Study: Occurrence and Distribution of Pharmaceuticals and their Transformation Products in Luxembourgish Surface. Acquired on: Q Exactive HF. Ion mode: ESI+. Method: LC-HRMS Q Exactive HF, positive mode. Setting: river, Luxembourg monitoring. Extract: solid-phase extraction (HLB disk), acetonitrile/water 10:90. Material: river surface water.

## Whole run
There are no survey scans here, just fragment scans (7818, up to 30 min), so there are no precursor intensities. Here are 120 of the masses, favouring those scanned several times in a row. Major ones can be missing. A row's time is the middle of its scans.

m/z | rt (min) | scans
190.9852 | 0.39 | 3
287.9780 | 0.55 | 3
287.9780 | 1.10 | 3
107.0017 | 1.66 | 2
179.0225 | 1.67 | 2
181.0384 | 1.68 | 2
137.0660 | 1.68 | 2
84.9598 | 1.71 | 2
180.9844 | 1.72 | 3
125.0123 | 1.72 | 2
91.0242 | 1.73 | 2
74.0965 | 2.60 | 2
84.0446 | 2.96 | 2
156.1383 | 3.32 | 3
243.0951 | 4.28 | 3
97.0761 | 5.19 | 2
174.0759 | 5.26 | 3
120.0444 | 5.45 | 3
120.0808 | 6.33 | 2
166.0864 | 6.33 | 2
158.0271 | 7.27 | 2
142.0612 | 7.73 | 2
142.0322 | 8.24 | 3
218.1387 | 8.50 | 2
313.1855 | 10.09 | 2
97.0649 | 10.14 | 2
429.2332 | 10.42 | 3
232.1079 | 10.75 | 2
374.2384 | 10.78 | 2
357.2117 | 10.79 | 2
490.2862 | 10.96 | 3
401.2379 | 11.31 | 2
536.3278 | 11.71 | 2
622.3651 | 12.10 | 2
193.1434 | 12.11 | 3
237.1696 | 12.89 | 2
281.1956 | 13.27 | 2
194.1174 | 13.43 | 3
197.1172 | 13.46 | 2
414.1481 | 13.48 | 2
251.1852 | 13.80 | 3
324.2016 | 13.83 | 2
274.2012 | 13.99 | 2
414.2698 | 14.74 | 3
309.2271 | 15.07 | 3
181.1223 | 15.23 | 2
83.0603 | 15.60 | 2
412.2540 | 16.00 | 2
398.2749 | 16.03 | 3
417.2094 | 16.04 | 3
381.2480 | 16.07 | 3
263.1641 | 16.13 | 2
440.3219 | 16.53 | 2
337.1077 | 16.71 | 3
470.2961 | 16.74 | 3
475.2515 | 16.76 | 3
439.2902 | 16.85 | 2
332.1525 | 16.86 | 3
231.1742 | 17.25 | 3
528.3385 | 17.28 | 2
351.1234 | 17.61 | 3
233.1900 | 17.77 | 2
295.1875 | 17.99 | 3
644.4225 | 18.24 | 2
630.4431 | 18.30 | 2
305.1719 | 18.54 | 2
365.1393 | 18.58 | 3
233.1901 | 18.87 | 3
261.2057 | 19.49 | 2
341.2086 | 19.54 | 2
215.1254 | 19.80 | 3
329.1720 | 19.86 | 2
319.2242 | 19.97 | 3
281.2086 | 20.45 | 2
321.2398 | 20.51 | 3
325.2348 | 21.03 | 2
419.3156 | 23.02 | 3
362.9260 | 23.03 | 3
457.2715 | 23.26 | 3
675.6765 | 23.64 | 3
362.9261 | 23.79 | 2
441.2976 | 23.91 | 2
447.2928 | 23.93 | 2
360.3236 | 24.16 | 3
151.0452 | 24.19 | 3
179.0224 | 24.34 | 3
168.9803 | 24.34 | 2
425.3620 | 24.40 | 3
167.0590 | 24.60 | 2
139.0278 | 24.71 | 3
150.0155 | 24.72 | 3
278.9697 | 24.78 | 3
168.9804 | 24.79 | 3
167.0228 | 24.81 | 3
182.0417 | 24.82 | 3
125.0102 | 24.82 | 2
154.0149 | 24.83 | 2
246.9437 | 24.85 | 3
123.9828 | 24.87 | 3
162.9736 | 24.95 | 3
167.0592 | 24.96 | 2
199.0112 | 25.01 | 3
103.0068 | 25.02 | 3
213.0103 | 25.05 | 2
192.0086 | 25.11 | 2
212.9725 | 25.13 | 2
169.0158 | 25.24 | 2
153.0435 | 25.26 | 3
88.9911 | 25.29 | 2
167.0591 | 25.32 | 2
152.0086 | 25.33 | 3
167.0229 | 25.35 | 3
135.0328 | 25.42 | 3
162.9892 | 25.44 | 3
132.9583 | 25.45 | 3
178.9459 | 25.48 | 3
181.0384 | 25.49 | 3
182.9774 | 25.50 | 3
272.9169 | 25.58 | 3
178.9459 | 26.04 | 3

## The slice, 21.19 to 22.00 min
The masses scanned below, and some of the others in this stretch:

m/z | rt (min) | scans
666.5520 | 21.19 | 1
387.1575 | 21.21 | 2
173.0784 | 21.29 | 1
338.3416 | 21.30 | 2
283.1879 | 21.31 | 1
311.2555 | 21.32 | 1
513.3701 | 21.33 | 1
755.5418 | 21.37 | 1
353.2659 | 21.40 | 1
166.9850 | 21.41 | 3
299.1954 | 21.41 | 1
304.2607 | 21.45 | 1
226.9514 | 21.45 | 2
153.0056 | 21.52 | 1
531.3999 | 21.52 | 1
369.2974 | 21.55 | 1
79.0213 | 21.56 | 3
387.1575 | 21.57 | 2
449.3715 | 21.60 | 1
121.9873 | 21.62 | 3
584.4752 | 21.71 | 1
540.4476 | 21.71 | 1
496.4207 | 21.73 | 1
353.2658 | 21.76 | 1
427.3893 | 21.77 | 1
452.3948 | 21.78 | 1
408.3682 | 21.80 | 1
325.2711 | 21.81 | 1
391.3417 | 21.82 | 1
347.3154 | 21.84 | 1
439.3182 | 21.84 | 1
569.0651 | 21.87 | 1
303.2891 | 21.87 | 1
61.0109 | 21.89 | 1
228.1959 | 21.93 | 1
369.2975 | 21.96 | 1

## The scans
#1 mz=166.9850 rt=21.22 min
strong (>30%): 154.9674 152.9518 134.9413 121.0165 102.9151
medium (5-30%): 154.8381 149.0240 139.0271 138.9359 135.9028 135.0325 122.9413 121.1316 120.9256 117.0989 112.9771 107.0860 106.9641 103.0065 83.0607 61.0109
Reads as inorganic or metal-containing ion. (p = 0.80)

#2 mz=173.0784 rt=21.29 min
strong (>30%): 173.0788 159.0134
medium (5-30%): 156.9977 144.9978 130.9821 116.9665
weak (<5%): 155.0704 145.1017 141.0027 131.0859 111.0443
Ion formula probably C6H14NaO4+. This ion alone may not settle the call. Some main peaks are unassigned, so the spectrum may be mixed.

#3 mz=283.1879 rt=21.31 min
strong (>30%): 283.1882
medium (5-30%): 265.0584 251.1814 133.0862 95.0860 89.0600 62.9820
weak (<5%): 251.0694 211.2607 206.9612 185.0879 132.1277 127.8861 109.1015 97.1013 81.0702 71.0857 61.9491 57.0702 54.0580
Ion formula probably C14H28NaO4+. This spectrum alone may not be enough to confirm it.

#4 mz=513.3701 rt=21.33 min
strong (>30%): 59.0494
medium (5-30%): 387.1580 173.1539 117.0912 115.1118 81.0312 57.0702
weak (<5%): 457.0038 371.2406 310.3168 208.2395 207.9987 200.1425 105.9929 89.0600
Ranked ion formulas (unconfirmed): C31H49N2O4+, score 0.11. Low-mass fragments fit 173.1539 C10H21O2+, 117.0912 C6H13O2+, 115.1118 C7H15O+, 59.0494 C3H7O+, 57.0702 C4H9+.

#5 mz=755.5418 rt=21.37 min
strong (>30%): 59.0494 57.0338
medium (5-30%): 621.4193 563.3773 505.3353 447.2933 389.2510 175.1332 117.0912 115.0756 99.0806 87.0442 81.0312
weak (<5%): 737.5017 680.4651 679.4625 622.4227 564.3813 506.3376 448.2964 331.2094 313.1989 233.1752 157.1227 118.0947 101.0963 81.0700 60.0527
Low-mass fragments fit 117.0912 C6H13O2+, 115.0756 C6H11O2+, 99.0806 C6H11O+, 87.0442 C4H7O2+, 59.0494 C3H7O+, 57.0338 C3H5O+.

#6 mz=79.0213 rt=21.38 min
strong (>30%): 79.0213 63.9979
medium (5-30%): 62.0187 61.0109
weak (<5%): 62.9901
Best structure, with high confidence: Dimethyl sulfoxide, C[S+](C)[O-] (C2H6OS, [M+H]+). (p = 0.90).
Peaks: m/z 61.0109 C2H5S+; m/z 79.0213 precursor
Ranked candidates for C2H6OS [M+H]+: 0.90 Dimethyl sulfoxide, C[S+](C)[O-]; 0.10 something else

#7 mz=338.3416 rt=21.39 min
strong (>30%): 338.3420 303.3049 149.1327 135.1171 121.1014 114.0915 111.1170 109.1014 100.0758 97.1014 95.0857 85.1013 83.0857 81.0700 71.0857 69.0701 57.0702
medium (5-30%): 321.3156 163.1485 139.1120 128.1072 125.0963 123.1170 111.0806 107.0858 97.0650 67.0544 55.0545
C22H44NO+; most likely C22H43NO as [M+H]+. No structure assigned. (p = 0.95).
Peaks: m/z 55.0545 C4H7+; m/z 57.0702 C4H9+; m/z 67.0544 C5H7+; m/z 69.0701 C5H9+; m/z 71.0857 C5H11+; m/z 81.0700 C6H9+; m/z 83.0857 C6H11+; m/z 85.1013 C6H13+; m/z 95.0857 C7H11+; m/z 97.0650 C6H9O+; m/z 97.1014 C7H13+; m/z 100.0758 C5H10NO+; m/z 107.0858 C8H11+; m/z 109.1014 C8H13+; m/z 111.0806 C7H11O+; m/z 111.1170 C8H15+; m/z 114.0915 C6H12NO+; m/z 121.1014 C9H13+; m/z 123.1170 C9H15+; m/z 125.0963 C8H13O+; m/z 128.1072 C7H14NO+; m/z 135.1171 C10H15+; m/z 139.1120 C9H15O+; m/z 149.1327 C11H17+; m/z 163.1485 C12H19+; m/z 303.3049 C22H39+; m/z 321.3156 C22H41O+; m/z 338.3420 precursor

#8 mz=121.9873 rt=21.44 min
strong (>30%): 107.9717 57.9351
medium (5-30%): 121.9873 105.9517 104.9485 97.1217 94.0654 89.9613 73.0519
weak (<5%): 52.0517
Reads as inorganic or metal-containing ion. (p = 0.80)

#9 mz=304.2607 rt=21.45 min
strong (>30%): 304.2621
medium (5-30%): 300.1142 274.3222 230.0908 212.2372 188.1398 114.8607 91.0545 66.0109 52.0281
The ion is C18H35NNaO+. This ion alone may not settle the call.

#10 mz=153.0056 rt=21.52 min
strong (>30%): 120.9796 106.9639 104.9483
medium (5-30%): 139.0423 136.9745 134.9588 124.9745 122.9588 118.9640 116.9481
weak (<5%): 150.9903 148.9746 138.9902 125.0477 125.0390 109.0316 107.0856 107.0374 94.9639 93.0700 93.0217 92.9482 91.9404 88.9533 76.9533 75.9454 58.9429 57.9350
Reads as inorganic or metal-containing ion. (p = 0.80)

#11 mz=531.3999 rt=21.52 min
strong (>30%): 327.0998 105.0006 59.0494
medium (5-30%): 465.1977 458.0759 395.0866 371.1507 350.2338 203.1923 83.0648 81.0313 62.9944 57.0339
Low-mass fragments fit 59.0494 C3H7O+, 57.0339 C3H5O+.

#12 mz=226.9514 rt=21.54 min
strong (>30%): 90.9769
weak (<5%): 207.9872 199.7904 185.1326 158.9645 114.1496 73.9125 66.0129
Reads as salt cluster ion. (p = 0.97)

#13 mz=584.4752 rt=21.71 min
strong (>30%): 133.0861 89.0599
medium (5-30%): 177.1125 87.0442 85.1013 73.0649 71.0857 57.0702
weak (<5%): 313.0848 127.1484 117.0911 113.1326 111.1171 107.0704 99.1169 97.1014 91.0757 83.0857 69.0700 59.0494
Tentatively CCCCCCCCCCCCCCOCCOCCOCCOCCOCCOCCOCCOCCO or a related isomer (C30H62O9, [M+NH4]+). (p = 0.61). Likely class: Organooxygen compounds.
Peaks: m/z 57.0702 C4H9+; m/z 71.0857 C5H11+; m/z 73.0649 C4H9O+; m/z 85.1013 C6H13+; m/z 87.0442 C4H7O2+; m/z 89.0599 C4H9O2+; m/z 117.0911 C6H13O2+; m/z 133.0861 C6H13O3+; m/z 177.1125 C8H17O4+

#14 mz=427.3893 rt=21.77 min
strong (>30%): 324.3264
C25H51N2O3+; most likely C25H50N2O3 as [M+H]+. No structure assigned. A better scan would help confirm this. (p = 0.73).
Peaks: m/z 324.3264 C21H42NO+
Ranked candidates for C25H50N2O3 [M+H]+: 0.34 carboxymethyl-dimethyl-[3-(octadecanoylamino)propyl]azanium, CCCCCCCCCCCCCCCCCC(=O)NCCC[N+](C)(C)CC(=O)[O-]; 0.05 CC(C)CCCCCCCCCCCCCCC(=O)NCCC[N+](C)(C)CC(=O)[O-]; 0.61 something else

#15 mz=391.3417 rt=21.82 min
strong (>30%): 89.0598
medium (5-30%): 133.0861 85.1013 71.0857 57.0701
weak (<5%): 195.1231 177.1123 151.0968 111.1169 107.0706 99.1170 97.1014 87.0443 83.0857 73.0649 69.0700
Tentatively 2-[2-[2-(2-tetradecoxyethoxy)ethoxy]ethoxy]ethanol, CCCCCCCCCCCCCCOCCOCCOCCOCCO or a related isomer (C22H46O5, [M+H]+). (p = 0.65).
Peaks: m/z 57.0701 C4H9+; m/z 71.0857 C5H11+; m/z 85.1013 C6H13+; m/z 107.0706 C4H11O3+; m/z 195.1231 C8H19O5+

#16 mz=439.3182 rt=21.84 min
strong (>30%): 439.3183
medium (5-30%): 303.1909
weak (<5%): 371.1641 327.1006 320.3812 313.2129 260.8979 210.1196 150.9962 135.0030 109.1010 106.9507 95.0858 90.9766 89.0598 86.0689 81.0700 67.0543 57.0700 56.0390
Low-mass fragments fit 109.1010 C8H13+, 95.0858 C7H11+, 89.0598 C4H9O2+, 81.0700 C6H9+, 67.0543 C5H7+, 57.0700 C4H9+.

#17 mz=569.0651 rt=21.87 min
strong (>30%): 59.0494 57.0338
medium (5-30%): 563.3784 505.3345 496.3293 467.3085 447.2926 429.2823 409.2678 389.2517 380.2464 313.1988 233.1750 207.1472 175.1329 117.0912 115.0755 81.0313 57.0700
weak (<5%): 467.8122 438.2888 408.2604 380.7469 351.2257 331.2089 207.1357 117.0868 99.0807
Low-mass fragments fit 117.0912 C6H13O2+, 115.0755 C6H11O2+, 59.0494 C3H7O+, 57.0700 C4H9+, 57.0338 C3H5O+.

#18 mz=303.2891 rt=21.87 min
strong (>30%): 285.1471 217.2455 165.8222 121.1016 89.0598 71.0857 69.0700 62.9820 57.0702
C18H39O3+; most likely C18H38O3 as [M+H]+. No structure assigned. (p = 0.87).
Peaks: m/z 57.0702 C4H9+; m/z 69.0700 C5H9+; m/z 71.0857 C5H11+; m/z 121.1016 C9H13+
Ranked candidates for C18H38O3 [M+H]+: 0.46 2-(2-tetradecoxyethoxy)ethanol, CCCCCCCCCCCCCCOCCOCCO; 0.06 1-[2-(2-heptoxyethoxy)ethoxy]heptane, CCCCCCCOCCOCCOCCCCCCC; 0.05 2-methoxy-3-tetradecoxypropan-1-ol, CCCCCCCCCCCCCCOCC(CO)OC; 0.43 something else

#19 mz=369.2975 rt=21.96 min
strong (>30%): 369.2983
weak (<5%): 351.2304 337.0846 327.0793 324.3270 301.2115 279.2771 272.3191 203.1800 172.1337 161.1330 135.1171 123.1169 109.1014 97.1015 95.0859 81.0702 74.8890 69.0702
The ion is C20H42NaO4+. This ion alone may not settle the call.

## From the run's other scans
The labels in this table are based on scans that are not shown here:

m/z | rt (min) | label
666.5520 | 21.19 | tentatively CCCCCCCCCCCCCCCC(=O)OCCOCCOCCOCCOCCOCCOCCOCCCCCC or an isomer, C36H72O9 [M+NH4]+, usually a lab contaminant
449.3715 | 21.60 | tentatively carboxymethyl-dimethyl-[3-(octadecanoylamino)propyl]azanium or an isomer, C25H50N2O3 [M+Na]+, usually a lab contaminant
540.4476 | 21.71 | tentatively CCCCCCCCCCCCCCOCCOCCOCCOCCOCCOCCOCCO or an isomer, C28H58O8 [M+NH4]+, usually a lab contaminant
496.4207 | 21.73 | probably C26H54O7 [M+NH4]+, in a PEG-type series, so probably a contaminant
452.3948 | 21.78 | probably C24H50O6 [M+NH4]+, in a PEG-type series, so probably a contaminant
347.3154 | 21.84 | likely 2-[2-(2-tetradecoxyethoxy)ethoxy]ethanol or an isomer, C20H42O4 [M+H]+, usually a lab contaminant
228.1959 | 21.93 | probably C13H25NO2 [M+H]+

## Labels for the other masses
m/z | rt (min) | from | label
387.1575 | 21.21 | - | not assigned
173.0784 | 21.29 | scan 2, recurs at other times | tentatively C6H14NaO4+ (the spectrum may be mixed) (perhaps background, or a peak's tail)
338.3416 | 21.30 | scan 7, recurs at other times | probably C22H43NO [M+H]+ (perhaps background, or a peak's tail)
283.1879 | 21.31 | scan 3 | tentatively C14H28NaO4+
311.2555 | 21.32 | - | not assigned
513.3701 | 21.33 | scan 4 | not assigned
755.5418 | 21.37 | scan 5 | not assigned
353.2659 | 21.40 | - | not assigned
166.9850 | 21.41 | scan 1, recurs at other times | probably an inorganic or metal-containing ion (perhaps background, or a peak's tail)
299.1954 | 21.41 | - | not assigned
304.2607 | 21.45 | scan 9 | probably C18H35NNaO+
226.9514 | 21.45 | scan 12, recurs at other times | probably a salt cluster ion (perhaps background, or a peak's tail)
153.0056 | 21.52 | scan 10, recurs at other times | probably an inorganic or metal-containing ion (perhaps background, or a peak's tail)
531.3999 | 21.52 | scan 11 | not assigned
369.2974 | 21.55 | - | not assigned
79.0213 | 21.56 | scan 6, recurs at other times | Dimethyl sulfoxide, C2H6OS [M+H]+, usually a lab contaminant (perhaps background, or a peak's tail)
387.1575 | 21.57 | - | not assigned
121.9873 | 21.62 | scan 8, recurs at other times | probably an inorganic or metal-containing ion (perhaps background, or a peak's tail)
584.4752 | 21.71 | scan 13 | tentatively CCCCCCCCCCCCCCOCCOCCOCCOCCOCCOCCOCCOCCO or an isomer, C30H62O9 [M+NH4]+, usually a lab contaminant
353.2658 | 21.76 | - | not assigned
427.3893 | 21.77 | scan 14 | probably C25H50N2O3 [M+H]+
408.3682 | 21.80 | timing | probably [M+NH4]+ of the molecule that gives 391.3417 (C22H46O5), usually a lab contaminant
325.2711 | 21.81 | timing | probably [M+Na]+ of the molecule that gives 303.2891 (C18H38O3)
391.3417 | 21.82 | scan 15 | tentatively 2-[2-[2-(2-tetradecoxyethoxy)ethoxy]ethoxy]ethanol or an isomer, C22H46O5 [M+H]+, usually a lab contaminant
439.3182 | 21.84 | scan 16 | not assigned
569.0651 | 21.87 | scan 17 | not assigned
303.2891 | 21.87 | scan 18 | probably C18H38O3 [M+H]+
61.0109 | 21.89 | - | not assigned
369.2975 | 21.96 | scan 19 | probably C20H42NaO4+

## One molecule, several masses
- At 21.82 min, 2 masses probably come from one molecule, tentatively 2-[2-[2-(2-tetradecoxyethoxy)ethoxy]ethoxy]ethanol or an isomer (C22H46O5), usually a lab contaminant: 391.3417 [M+H]+ and 408.3682 [M+NH4]+.
- At 21.87 min, 2 masses probably come from one molecule, C18H38O3: 303.2891 [M+H]+ and 325.2711 [M+Na]+.